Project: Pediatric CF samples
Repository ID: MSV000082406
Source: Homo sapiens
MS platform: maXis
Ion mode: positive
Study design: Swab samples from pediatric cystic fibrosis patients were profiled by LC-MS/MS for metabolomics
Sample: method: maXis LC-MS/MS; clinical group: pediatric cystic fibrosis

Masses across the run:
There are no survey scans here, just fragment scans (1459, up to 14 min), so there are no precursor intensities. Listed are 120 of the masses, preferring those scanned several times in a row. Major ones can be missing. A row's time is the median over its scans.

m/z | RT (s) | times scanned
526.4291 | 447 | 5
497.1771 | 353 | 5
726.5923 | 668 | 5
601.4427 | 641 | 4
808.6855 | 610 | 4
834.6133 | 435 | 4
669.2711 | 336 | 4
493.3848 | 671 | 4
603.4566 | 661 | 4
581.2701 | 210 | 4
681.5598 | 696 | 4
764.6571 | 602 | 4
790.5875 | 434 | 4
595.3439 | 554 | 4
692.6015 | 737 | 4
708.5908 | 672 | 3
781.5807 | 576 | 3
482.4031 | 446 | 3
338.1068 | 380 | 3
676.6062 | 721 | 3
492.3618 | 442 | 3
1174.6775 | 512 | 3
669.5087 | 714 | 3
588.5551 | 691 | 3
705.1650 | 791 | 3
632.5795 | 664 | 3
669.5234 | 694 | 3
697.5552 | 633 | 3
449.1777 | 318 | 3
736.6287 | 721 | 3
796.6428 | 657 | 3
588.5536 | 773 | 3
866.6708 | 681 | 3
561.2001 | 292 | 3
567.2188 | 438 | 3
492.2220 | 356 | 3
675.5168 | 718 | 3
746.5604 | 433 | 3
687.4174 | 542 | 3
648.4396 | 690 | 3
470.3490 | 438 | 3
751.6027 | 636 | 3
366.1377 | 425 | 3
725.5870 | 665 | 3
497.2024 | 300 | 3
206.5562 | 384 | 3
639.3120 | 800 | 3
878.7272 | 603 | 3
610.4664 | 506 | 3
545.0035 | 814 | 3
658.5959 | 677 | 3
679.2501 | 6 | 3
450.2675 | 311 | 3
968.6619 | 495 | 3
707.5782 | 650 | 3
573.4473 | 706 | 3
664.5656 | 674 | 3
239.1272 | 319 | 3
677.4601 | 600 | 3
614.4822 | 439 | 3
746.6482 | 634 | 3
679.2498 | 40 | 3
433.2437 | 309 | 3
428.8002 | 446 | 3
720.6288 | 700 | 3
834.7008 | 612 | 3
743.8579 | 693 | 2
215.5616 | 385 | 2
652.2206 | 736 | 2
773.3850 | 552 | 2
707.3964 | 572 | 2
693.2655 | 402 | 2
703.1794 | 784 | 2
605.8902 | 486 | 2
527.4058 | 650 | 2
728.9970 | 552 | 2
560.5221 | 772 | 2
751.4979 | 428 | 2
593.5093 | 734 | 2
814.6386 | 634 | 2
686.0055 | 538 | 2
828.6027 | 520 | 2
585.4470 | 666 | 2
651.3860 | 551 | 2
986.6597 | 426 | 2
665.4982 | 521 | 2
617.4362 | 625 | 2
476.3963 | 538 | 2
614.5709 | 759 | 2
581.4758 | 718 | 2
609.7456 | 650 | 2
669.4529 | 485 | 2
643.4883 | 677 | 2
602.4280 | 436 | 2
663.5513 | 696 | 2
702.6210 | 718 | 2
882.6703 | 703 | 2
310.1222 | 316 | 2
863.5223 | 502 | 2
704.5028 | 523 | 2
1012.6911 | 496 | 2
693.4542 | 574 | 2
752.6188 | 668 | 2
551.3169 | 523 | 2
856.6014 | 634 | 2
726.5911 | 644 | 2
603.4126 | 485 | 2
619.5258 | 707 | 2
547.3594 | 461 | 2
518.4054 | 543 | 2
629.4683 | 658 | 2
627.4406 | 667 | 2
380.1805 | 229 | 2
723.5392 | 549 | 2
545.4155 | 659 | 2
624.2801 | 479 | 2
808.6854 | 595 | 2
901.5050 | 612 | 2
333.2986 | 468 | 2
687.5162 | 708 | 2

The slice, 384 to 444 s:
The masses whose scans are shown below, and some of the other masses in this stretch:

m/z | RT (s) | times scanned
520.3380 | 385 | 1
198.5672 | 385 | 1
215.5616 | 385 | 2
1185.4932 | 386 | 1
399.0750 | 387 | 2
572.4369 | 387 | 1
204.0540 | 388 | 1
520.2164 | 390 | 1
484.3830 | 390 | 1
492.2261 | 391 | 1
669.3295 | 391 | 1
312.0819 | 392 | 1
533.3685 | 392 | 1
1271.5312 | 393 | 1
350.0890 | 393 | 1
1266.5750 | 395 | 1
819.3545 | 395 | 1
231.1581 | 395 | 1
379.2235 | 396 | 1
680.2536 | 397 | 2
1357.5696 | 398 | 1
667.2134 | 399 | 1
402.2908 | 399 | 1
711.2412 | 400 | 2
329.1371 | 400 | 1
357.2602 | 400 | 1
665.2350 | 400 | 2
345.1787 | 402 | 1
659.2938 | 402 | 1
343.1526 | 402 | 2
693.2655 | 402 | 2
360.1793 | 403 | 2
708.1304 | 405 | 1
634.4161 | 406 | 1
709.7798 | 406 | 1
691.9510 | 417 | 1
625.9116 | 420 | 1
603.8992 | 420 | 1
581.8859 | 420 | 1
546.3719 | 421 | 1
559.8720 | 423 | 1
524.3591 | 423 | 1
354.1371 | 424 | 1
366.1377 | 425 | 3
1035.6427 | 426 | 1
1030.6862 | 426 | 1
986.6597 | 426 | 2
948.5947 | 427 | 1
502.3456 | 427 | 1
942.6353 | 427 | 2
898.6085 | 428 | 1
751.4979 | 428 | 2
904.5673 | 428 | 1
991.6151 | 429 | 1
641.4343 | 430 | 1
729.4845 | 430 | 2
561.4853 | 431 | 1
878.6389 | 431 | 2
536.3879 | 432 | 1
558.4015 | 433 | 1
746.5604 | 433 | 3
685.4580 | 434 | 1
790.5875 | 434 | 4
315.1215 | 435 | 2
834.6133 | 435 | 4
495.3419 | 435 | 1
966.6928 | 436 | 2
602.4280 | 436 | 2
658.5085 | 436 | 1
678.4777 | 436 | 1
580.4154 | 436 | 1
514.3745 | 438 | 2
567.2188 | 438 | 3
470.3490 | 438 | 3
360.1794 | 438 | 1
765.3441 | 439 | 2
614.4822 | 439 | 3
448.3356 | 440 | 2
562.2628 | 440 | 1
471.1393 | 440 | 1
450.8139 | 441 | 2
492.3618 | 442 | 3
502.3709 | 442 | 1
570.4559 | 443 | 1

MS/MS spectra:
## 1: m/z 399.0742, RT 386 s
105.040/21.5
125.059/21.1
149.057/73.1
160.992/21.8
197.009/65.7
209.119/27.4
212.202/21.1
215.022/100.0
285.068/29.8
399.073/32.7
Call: Low-mass fragments fit 125.059 C7H9O2+.

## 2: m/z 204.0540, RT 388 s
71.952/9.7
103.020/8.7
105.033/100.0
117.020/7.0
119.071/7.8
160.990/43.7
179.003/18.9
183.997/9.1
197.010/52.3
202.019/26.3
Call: Not annotated.

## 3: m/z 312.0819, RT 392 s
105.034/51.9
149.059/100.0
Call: Formula candidates: C13H18N3O2S2+ 0.11.

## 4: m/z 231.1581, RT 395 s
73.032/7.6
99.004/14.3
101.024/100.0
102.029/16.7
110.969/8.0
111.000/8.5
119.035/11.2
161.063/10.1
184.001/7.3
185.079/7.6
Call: Likely formula C12H22O4 ([M+H]+, ion C12H23O4+).
Candidates for C12H22O4 [M+H]+, with the chance of each:
  Dibutyl succinate, CCCCOC(=O)CCC(=O)OCCCC, p=38%
  4-octoxy-4-oxobutanoic acid, CCCCCCCCOC(=O)CCC(=O)O, p=4%
  something else, p=58%
Peak formulas, by exact mass:
  101.024: C4H5O3+

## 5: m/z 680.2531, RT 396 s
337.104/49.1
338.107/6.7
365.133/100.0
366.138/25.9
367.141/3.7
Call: Formula candidates: C32H42NO15+ 0.71. Assuming C32H42NO15+: peaks explained: 365.133 C29H17+, 337.104 C20H17O5+.

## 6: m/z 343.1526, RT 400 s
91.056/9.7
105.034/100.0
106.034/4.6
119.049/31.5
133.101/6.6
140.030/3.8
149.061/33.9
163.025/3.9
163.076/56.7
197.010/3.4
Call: Likely Di(propylene glycol) dibenzoate, CC(COCC(C)OC(=O)c1ccccc1)OC(=O)c1ccccc1 or a close isomer (C20H22O5, [M+H]+).
Candidates for C20H22O5 [M+H]+, with the chance of each:
  Di(propylene glycol) dibenzoate, CC(COCC(C)OC(=O)c1ccccc1)OC(=O)c1ccccc1, p=45%
  2-(2-benzoyloxypropoxy)propyl benzoate, CC(COC(=O)c1ccccc1)OCC(C)OC(=O)c1ccccc1, p=10%
  3-(3-benzoyloxypropoxy)propyl benzoate, O=C(OCCCOCCCOC(=O)c1ccccc1)c1ccccc1, p=8%
  2-(1-benzoyloxypropan-2-yloxy)propyl benzoate, CC(COC(=O)c1ccccc1)OC(C)COC(=O)c1ccccc1, p=3%
  something else, p=34%
Peak formulas, by exact mass:
  105.034: C7H5O+
  119.049: C8H7O+
  133.101: C10H13+
  163.076: C10H11O2+

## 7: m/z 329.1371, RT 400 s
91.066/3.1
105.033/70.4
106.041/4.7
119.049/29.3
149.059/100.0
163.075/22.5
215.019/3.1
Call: Tentatively 2-(2-benzoyloxyethoxy)ethyl 4-methylbenzoate, Cc1ccc(C(=O)OCCOCCOC(=O)c2ccccc2)cc1 (C19H20O5, [M+H]+). Class: Benzene and substituted derivatives.
Candidates for C19H20O5 [M+H]+, with the chance of each:
  2-(2-benzoyloxyethoxy)ethyl 4-methylbenzoate, Cc1ccc(C(=O)OCCOCCOC(=O)c2ccccc2)cc1, p=57%
  something else, p=43%
Peak formulas, by exact mass:
  105.033: C7H5O+
  119.049: C8H7O+
  149.059: C9H9O2+
  163.075: C10H11O2+

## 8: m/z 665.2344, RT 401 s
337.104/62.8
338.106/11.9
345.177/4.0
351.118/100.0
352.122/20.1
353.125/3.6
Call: Formula candidates: C25H42N2NaO17+ 0.08.

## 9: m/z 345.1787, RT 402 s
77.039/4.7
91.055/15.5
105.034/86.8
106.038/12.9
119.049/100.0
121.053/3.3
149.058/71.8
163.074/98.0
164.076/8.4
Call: Ion formula probably C19H25N2O4+.
Peak formulas, by exact mass:
  77.039: C6H5+
  91.055: C7H7+
  105.034: C7H5O+
  119.049: C8H7O+
  149.058: C9H9O2+
  163.074: C10H11O2+

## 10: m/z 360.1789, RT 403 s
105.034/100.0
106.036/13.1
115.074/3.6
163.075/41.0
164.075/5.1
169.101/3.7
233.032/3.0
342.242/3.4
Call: Composition C20H26NO5+; not identified further. A better scan would help confirm this.
Peak formulas, by exact mass:
  105.034: C7H5O+
  163.075: C10H11O2+

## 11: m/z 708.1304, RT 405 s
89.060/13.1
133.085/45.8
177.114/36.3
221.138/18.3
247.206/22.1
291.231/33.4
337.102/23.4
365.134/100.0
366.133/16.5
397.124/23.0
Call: Low-mass fragments fit 89.060 C4H9O2+.

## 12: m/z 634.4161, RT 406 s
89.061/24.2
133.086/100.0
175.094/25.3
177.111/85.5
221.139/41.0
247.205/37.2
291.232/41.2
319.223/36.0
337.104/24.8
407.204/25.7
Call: Low-mass fragments fit 133.086 C6H13O3+. Often a marker: 133.086 (polyethylene glycol unit); isomers are possible.

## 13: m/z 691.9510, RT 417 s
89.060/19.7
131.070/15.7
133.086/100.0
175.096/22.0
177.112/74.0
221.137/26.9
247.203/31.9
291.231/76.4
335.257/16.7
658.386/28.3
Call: Low-mass fragments fit 133.086 C6H13O3+, 131.070 C6H11O3+, 89.060 C4H9O2+. Often a marker: 133.086 (polyethylene glycol unit), 89.060 (polyethylene glycol unit); isomers are possible.

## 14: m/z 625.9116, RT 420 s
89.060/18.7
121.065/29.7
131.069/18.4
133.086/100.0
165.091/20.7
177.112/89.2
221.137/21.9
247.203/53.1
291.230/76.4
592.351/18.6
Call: Low-mass fragments fit 133.086 C6H13O3+, 121.065 C8H9O+, 89.060 C4H9O2+. Often a marker: 133.086 (polyethylene glycol unit), 89.060 (polyethylene glycol unit); isomers are possible.

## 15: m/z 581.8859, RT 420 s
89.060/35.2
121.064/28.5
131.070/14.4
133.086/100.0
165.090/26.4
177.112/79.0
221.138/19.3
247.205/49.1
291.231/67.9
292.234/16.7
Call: Low-mass fragments fit 133.086 C6H13O3+, 89.060 C4H9O2+. Often a marker: 133.086 (polyethylene glycol unit), 89.060 (polyethylene glycol unit); isomers are possible.

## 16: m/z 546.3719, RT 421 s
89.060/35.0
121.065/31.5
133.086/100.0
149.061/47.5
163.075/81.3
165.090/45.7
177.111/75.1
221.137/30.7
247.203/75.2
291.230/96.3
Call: Low-mass fragments fit 133.086 C6H13O3+, 121.065 C8H9O+. Often a marker: 133.086 (polyethylene glycol unit); isomers are possible.

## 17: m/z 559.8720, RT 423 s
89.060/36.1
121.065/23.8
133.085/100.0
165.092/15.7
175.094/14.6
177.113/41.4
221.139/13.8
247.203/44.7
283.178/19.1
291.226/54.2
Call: Low-mass fragments fit 133.085 C6H13O3+, 121.065 C8H9O+, 89.060 C4H9O2+. Often a marker: 133.085 (polyethylene glycol unit), 89.060 (polyethylene glycol unit); isomers are possible.

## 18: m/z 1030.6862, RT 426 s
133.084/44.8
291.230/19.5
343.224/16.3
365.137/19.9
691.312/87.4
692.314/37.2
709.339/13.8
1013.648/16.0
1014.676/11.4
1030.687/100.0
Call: Ion formula probably C51H100NO19+.

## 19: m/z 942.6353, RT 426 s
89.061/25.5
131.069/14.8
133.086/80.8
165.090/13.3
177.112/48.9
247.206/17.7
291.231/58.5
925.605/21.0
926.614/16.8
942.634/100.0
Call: Low-mass fragments fit 133.086 C6H13O3+. Often a marker: 133.086 (polyethylene glycol unit); isomers are possible.

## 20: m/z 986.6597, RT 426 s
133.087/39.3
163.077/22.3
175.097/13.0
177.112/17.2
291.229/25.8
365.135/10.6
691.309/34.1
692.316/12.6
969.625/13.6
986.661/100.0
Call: Ion formula probably C49H96NO18+. A better scan would help confirm this.

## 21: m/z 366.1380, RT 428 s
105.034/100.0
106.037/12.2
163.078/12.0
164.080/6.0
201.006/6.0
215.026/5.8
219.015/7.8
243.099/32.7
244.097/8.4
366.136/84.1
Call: Ion formula probably C14H24NO10+. Possibly formed in the source.
Peak formulas, by exact mass:
  105.034: C7H5O+
  366.136: precursor

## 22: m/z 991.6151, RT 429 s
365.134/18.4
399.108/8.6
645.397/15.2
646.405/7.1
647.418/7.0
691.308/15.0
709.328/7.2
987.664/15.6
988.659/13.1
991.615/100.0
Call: Ion formula probably C49H92NaO18+. Another ion of the same compound would help confirm this.

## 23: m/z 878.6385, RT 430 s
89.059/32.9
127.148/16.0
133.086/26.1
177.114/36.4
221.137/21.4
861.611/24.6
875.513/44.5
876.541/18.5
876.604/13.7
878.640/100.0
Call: Ion formula probably C43H92NO16+. A better scan would help confirm this.
Peak formulas, by exact mass:
  89.059: C4H9O2+
  127.148: C9H19+
  133.086: C6H13O3+
  177.114: C11H15NO+•
  221.137: C10H21O5+
  861.611: C43H89O16+ (loss of NH3)
  878.640: precursor

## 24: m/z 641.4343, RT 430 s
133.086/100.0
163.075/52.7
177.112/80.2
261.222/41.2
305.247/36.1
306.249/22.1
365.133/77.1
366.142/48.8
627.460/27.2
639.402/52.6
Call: Low-mass fragments fit 133.086 C6H13O3+. Often a marker: 133.086 (polyethylene glycol unit); isomers are possible.

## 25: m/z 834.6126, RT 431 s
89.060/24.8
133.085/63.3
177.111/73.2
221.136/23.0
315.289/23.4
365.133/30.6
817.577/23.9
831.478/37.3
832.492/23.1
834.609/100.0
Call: Ion formula probably C41H88NO15+. A better scan would help confirm this.

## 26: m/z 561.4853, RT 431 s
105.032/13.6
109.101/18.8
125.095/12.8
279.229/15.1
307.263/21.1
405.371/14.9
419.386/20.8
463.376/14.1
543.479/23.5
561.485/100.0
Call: Ion formula probably C36H65O4+.

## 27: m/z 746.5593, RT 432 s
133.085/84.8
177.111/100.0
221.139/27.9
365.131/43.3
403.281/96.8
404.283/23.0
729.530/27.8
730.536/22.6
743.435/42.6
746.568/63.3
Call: Low-mass fragments fit 133.085 C6H13O3+. Often a marker: 133.085 (polyethylene glycol unit); isomers are possible.

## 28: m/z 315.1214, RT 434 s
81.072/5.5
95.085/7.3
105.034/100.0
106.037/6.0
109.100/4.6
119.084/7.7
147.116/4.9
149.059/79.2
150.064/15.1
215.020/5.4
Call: Tentatively Diethylene glycol dibenzoate, O=C(OCCOCCOC(=O)c1ccccc1)c1ccccc1 (C18H18O5, [M+H]+). Class: Benzene and substituted derivatives. A better scan would help confirm this.
Candidates for C18H18O5 [M+H]+, with the chance of each:
  Diethylene glycol dibenzoate, O=C(OCCOCCOC(=O)c1ccccc1)c1ccccc1, p=68%
  something else, p=32%
Peak formulas, by exact mass:
  95.085: C7H11+
  105.034: C7H5O+
  109.100: C8H13+
  147.116: C11H15+
  149.059: C9H9O2+

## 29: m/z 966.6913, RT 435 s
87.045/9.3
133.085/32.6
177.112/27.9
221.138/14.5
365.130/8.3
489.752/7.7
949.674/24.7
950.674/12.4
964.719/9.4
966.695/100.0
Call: No annotation.

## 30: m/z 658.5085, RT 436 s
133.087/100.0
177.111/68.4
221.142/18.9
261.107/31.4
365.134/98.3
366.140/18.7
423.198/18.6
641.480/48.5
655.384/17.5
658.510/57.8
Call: Likely formula C33H68O11 ([M+NH4]+, ion C33H72NO11+).

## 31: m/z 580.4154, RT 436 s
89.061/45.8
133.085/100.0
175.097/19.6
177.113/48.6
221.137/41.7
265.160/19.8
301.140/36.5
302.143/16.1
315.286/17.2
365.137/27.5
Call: Unassigned.

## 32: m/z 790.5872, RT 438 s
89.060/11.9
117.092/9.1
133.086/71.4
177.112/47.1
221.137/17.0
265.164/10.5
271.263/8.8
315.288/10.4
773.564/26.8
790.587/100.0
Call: Ion formula probably C39H84NO14+.
Candidates for C39H80O14 [M+NH4]+, with the chance of each:
  CCCCCCCCCCCCCOCCOCCOCCOCCOCCOCCOCCOCCOCCOCCOCCOCCOCCO, p=22%
  CC(C)CCCCCCCCCCOCCOCCOCCOCCOCCOCCOCCOCCOCCOCCOCCOCCOCCO, p=4%
  something else, p=74%
Peak formulas, by exact mass:
  89.060: C4H9O2+
  133.086: C6H13O3+
  177.112: C8H17O4+
  221.137: C10H21O5+
  265.164: C12H25O6+
  271.263: C17H35O2+
  315.288: C19H39O3+
  773.564: C39H81O14+ (loss of NH3)

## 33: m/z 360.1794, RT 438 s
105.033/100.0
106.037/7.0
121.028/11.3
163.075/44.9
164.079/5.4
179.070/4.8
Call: Likely Di(propylene glycol) dibenzoate, CC(COCC(C)OC(=O)c1ccccc1)OC(=O)c1ccccc1 or a close isomer (C20H22O5, [M+NH4]+). Class: Benzene and substituted derivatives.
Candidates for C20H22O5 [M+NH4]+, with the chance of each:
  Di(propylene glycol) dibenzoate, CC(COCC(C)OC(=O)c1ccccc1)OC(=O)c1ccccc1, p=31%
  2-(2-benzoyloxypropoxy)propyl benzoate, CC(COC(=O)c1ccccc1)OCC(C)OC(=O)c1ccccc1, p=14%
  2-(1-benzoyloxypropan-2-yloxy)propyl benzoate, CC(COC(=O)c1ccccc1)OC(C)COC(=O)c1ccccc1, p=6%
  3-(3-benzoyloxypropoxy)propyl benzoate, O=C(OCCCOCCCOC(=O)c1ccccc1)c1ccccc1, p=4%
  something else, p=45%
Peak formulas, by exact mass:
  105.033: C7H5O+
  121.028: C7H5O2+
  163.075: C10H11O2+
  179.070: C10H11O3+

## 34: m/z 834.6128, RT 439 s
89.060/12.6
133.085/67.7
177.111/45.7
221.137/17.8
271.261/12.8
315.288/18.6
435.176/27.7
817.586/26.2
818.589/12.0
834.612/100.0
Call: Ion formula probably C41H88NO15+.
Candidates for C41H84O15 [M+NH4]+, with the chance of each:
  CCCCCCCCCCCCCOCCOCCOCCOCCOCCOCCOCCOCCOCCOCCOCCOCCOCCOCCO, p=33%
  CC(C)CCCCCCCCCCOCCOCCOCCOCCOCCOCCOCCOCCOCCOCCOCCOCCOCCOCCO, p=8%
  something else, p=59%
Peak formulas, by exact mass:
  89.060: C4H9O2+
  133.085: C6H13O3+
  177.111: C8H17O4+
  221.137: C10H21O5+
  271.261: C17H35O2+
  315.288: C19H39O3+
  817.586: C41H85O15+ (loss of NH3)
  834.612: precursor

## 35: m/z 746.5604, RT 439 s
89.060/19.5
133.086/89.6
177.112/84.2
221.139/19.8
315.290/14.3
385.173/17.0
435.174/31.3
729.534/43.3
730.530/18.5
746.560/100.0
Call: Ion formula probably C37H80NO13+.
Peak formulas, by exact mass:
  89.060: C4H9O2+
  133.086: C6H13O3+
  177.112: C8H17O4+
  221.139: C10H21O5+
  315.290: C22H37N+•
  729.534: C37H77O13+ (loss of NH3)
  730.530: C36H76NO13+ (loss of CH4)
  746.560: precursor

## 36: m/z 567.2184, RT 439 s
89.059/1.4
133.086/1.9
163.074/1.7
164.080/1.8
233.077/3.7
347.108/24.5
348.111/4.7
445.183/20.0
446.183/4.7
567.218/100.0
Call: Likely formula C29H36O10 ([M+Na]+, ion C29H36NaO10+).
Peak formulas, by exact mass:
  89.059: C4H9O2+
  133.086: C6H13O3+
  163.074: C10H11O2+
  233.077: C11H14NaO4+
  347.108: C16H20NaO7+
  567.218: precursor

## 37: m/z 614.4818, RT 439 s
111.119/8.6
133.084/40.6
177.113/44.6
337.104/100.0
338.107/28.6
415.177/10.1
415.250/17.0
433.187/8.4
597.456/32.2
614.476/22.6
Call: Ion formula probably C31H68NO10+. A better scan would help confirm this.

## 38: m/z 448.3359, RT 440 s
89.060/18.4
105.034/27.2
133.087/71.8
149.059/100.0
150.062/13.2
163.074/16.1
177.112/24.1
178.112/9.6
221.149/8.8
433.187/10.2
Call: Low-mass fragments fit 89.060 C4H9O2+. Often a marker: 89.060 (polyethylene glycol unit); isomers are possible.

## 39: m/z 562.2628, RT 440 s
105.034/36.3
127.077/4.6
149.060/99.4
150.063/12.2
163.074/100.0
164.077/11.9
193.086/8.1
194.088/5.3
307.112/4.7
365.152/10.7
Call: Comes out with scan 36, and together they fit one molecule, C29H36O10, as [M+Na]+ there and [M+NH4]+ here. That would make the ion C29H40NO10+.
Peak formulas, by exact mass:
  105.034: C7H5O+
  149.060: C9H9O2+
  163.074: C10H11O2+
  307.112: C23H15O+

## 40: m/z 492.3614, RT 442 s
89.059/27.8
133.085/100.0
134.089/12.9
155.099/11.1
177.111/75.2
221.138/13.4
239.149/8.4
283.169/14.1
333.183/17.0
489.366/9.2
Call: Low-mass fragments fit 89.059 C4H9O2+. Often a marker: 89.059 (polyethylene glycol unit); isomers are possible.

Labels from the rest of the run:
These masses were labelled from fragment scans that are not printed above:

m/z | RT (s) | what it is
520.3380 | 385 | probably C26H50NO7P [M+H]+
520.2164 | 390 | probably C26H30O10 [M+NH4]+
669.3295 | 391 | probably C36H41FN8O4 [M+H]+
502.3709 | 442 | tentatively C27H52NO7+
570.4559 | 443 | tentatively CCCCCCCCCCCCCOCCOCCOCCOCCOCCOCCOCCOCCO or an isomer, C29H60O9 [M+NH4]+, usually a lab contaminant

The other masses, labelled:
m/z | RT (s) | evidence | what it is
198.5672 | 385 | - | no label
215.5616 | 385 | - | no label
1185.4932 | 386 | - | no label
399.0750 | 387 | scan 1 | no label
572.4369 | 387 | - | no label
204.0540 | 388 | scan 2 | no label
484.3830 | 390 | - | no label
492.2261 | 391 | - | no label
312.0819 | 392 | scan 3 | no label
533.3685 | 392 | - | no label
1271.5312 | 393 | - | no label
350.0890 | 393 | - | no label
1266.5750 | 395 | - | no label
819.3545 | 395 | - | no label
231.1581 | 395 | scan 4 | probably C12H22O4 [M+H]+
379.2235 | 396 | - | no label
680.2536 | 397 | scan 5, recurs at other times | no label (perhaps background, or a peak's tail)
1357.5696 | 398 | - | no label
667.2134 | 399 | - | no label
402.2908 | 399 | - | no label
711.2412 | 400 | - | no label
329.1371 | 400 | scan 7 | tentatively 2-(2-benzoyloxyethoxy)ethyl 4-methylbenzoate, C19H20O5 [M+H]+, usually a lab contaminant
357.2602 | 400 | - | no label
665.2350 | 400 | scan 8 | no label
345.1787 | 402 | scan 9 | tentatively C19H25N2O4+
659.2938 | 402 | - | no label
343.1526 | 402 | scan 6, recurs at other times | likely Di(propylene glycol) dibenzoate or an isomer, C20H22O5 [M+H]+, usually a lab contaminant (perhaps background, or a peak's tail)
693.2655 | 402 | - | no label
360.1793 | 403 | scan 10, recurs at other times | probably C20H26NO5+ (perhaps background, or a peak's tail)
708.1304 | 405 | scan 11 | no label
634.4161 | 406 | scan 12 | no label
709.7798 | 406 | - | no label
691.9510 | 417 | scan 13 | no label
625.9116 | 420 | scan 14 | no label
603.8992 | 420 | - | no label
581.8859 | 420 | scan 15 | no label
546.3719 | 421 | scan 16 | no label
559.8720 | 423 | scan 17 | no label
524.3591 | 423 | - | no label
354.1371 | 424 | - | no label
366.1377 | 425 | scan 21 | tentatively C14H24NO10+
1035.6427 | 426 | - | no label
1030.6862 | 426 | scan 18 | tentatively C51H100NO19+
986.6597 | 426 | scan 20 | tentatively C49H96NO18+
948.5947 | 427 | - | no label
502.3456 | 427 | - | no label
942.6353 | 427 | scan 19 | no label
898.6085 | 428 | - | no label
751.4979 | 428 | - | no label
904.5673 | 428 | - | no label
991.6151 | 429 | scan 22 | tentatively C49H92NaO18+
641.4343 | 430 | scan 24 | no label
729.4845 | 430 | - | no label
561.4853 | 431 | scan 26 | tentatively C36H65O4+
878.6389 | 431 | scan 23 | tentatively C43H92NO16+
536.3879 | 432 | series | probably an ethoxylated polymer, one of a series 44.026 Da apart in neutral mass
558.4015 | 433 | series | probably an ethoxylated polymer, one of a series 44.026 Da apart in neutral mass
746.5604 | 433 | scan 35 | tentatively C37H80NO13+
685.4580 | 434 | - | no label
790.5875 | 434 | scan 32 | tentatively C39H84NO14+
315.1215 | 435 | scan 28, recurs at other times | tentatively Diethylene glycol dibenzoate, C18H18O5 [M+H]+, usually a lab contaminant (perhaps background, or a peak's tail)
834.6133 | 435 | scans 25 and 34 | tentatively C41H88NO15+
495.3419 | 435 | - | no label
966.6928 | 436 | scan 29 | no label
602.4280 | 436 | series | probably an ethoxylated polymer, one of a series 44.026 Da apart in neutral mass
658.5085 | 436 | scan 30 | probably C33H68O11 [M+NH4]+, in a PEG-type series, so probably a contaminant
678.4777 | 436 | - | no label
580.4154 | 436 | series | probably an ethoxylated polymer, one of a series 44.026 Da apart in neutral mass
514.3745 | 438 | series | probably an ethoxylated polymer, one of a series 44.026 Da apart in neutral mass
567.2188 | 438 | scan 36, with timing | probably [M+Na]+ of the molecule that gives 562.2628 (C29H36O10)
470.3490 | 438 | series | probably an ethoxylated polymer, one of a series 44.026 Da apart in neutral mass
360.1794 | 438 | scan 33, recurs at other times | likely Di(propylene glycol) dibenzoate or an isomer, C20H22O5 [M+NH4]+, usually a lab contaminant (perhaps background, or a peak's tail)
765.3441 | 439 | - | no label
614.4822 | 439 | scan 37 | tentatively C31H68NO10+, in a PEG-type series, so probably a contaminant
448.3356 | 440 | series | probably an ethoxylated polymer, one of a series 44.026 Da apart in neutral mass
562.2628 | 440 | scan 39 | probably C29H36O10 [M+NH4]+
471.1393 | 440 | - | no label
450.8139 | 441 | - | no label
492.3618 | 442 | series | probably an ethoxylated polymer, one of a series 44.026 Da apart in neutral mass

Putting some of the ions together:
- At 440 s, 2 masses probably come from one molecule, C29H36O10: 562.2628 [M+NH4]+ and 567.2188 [M+Na]+.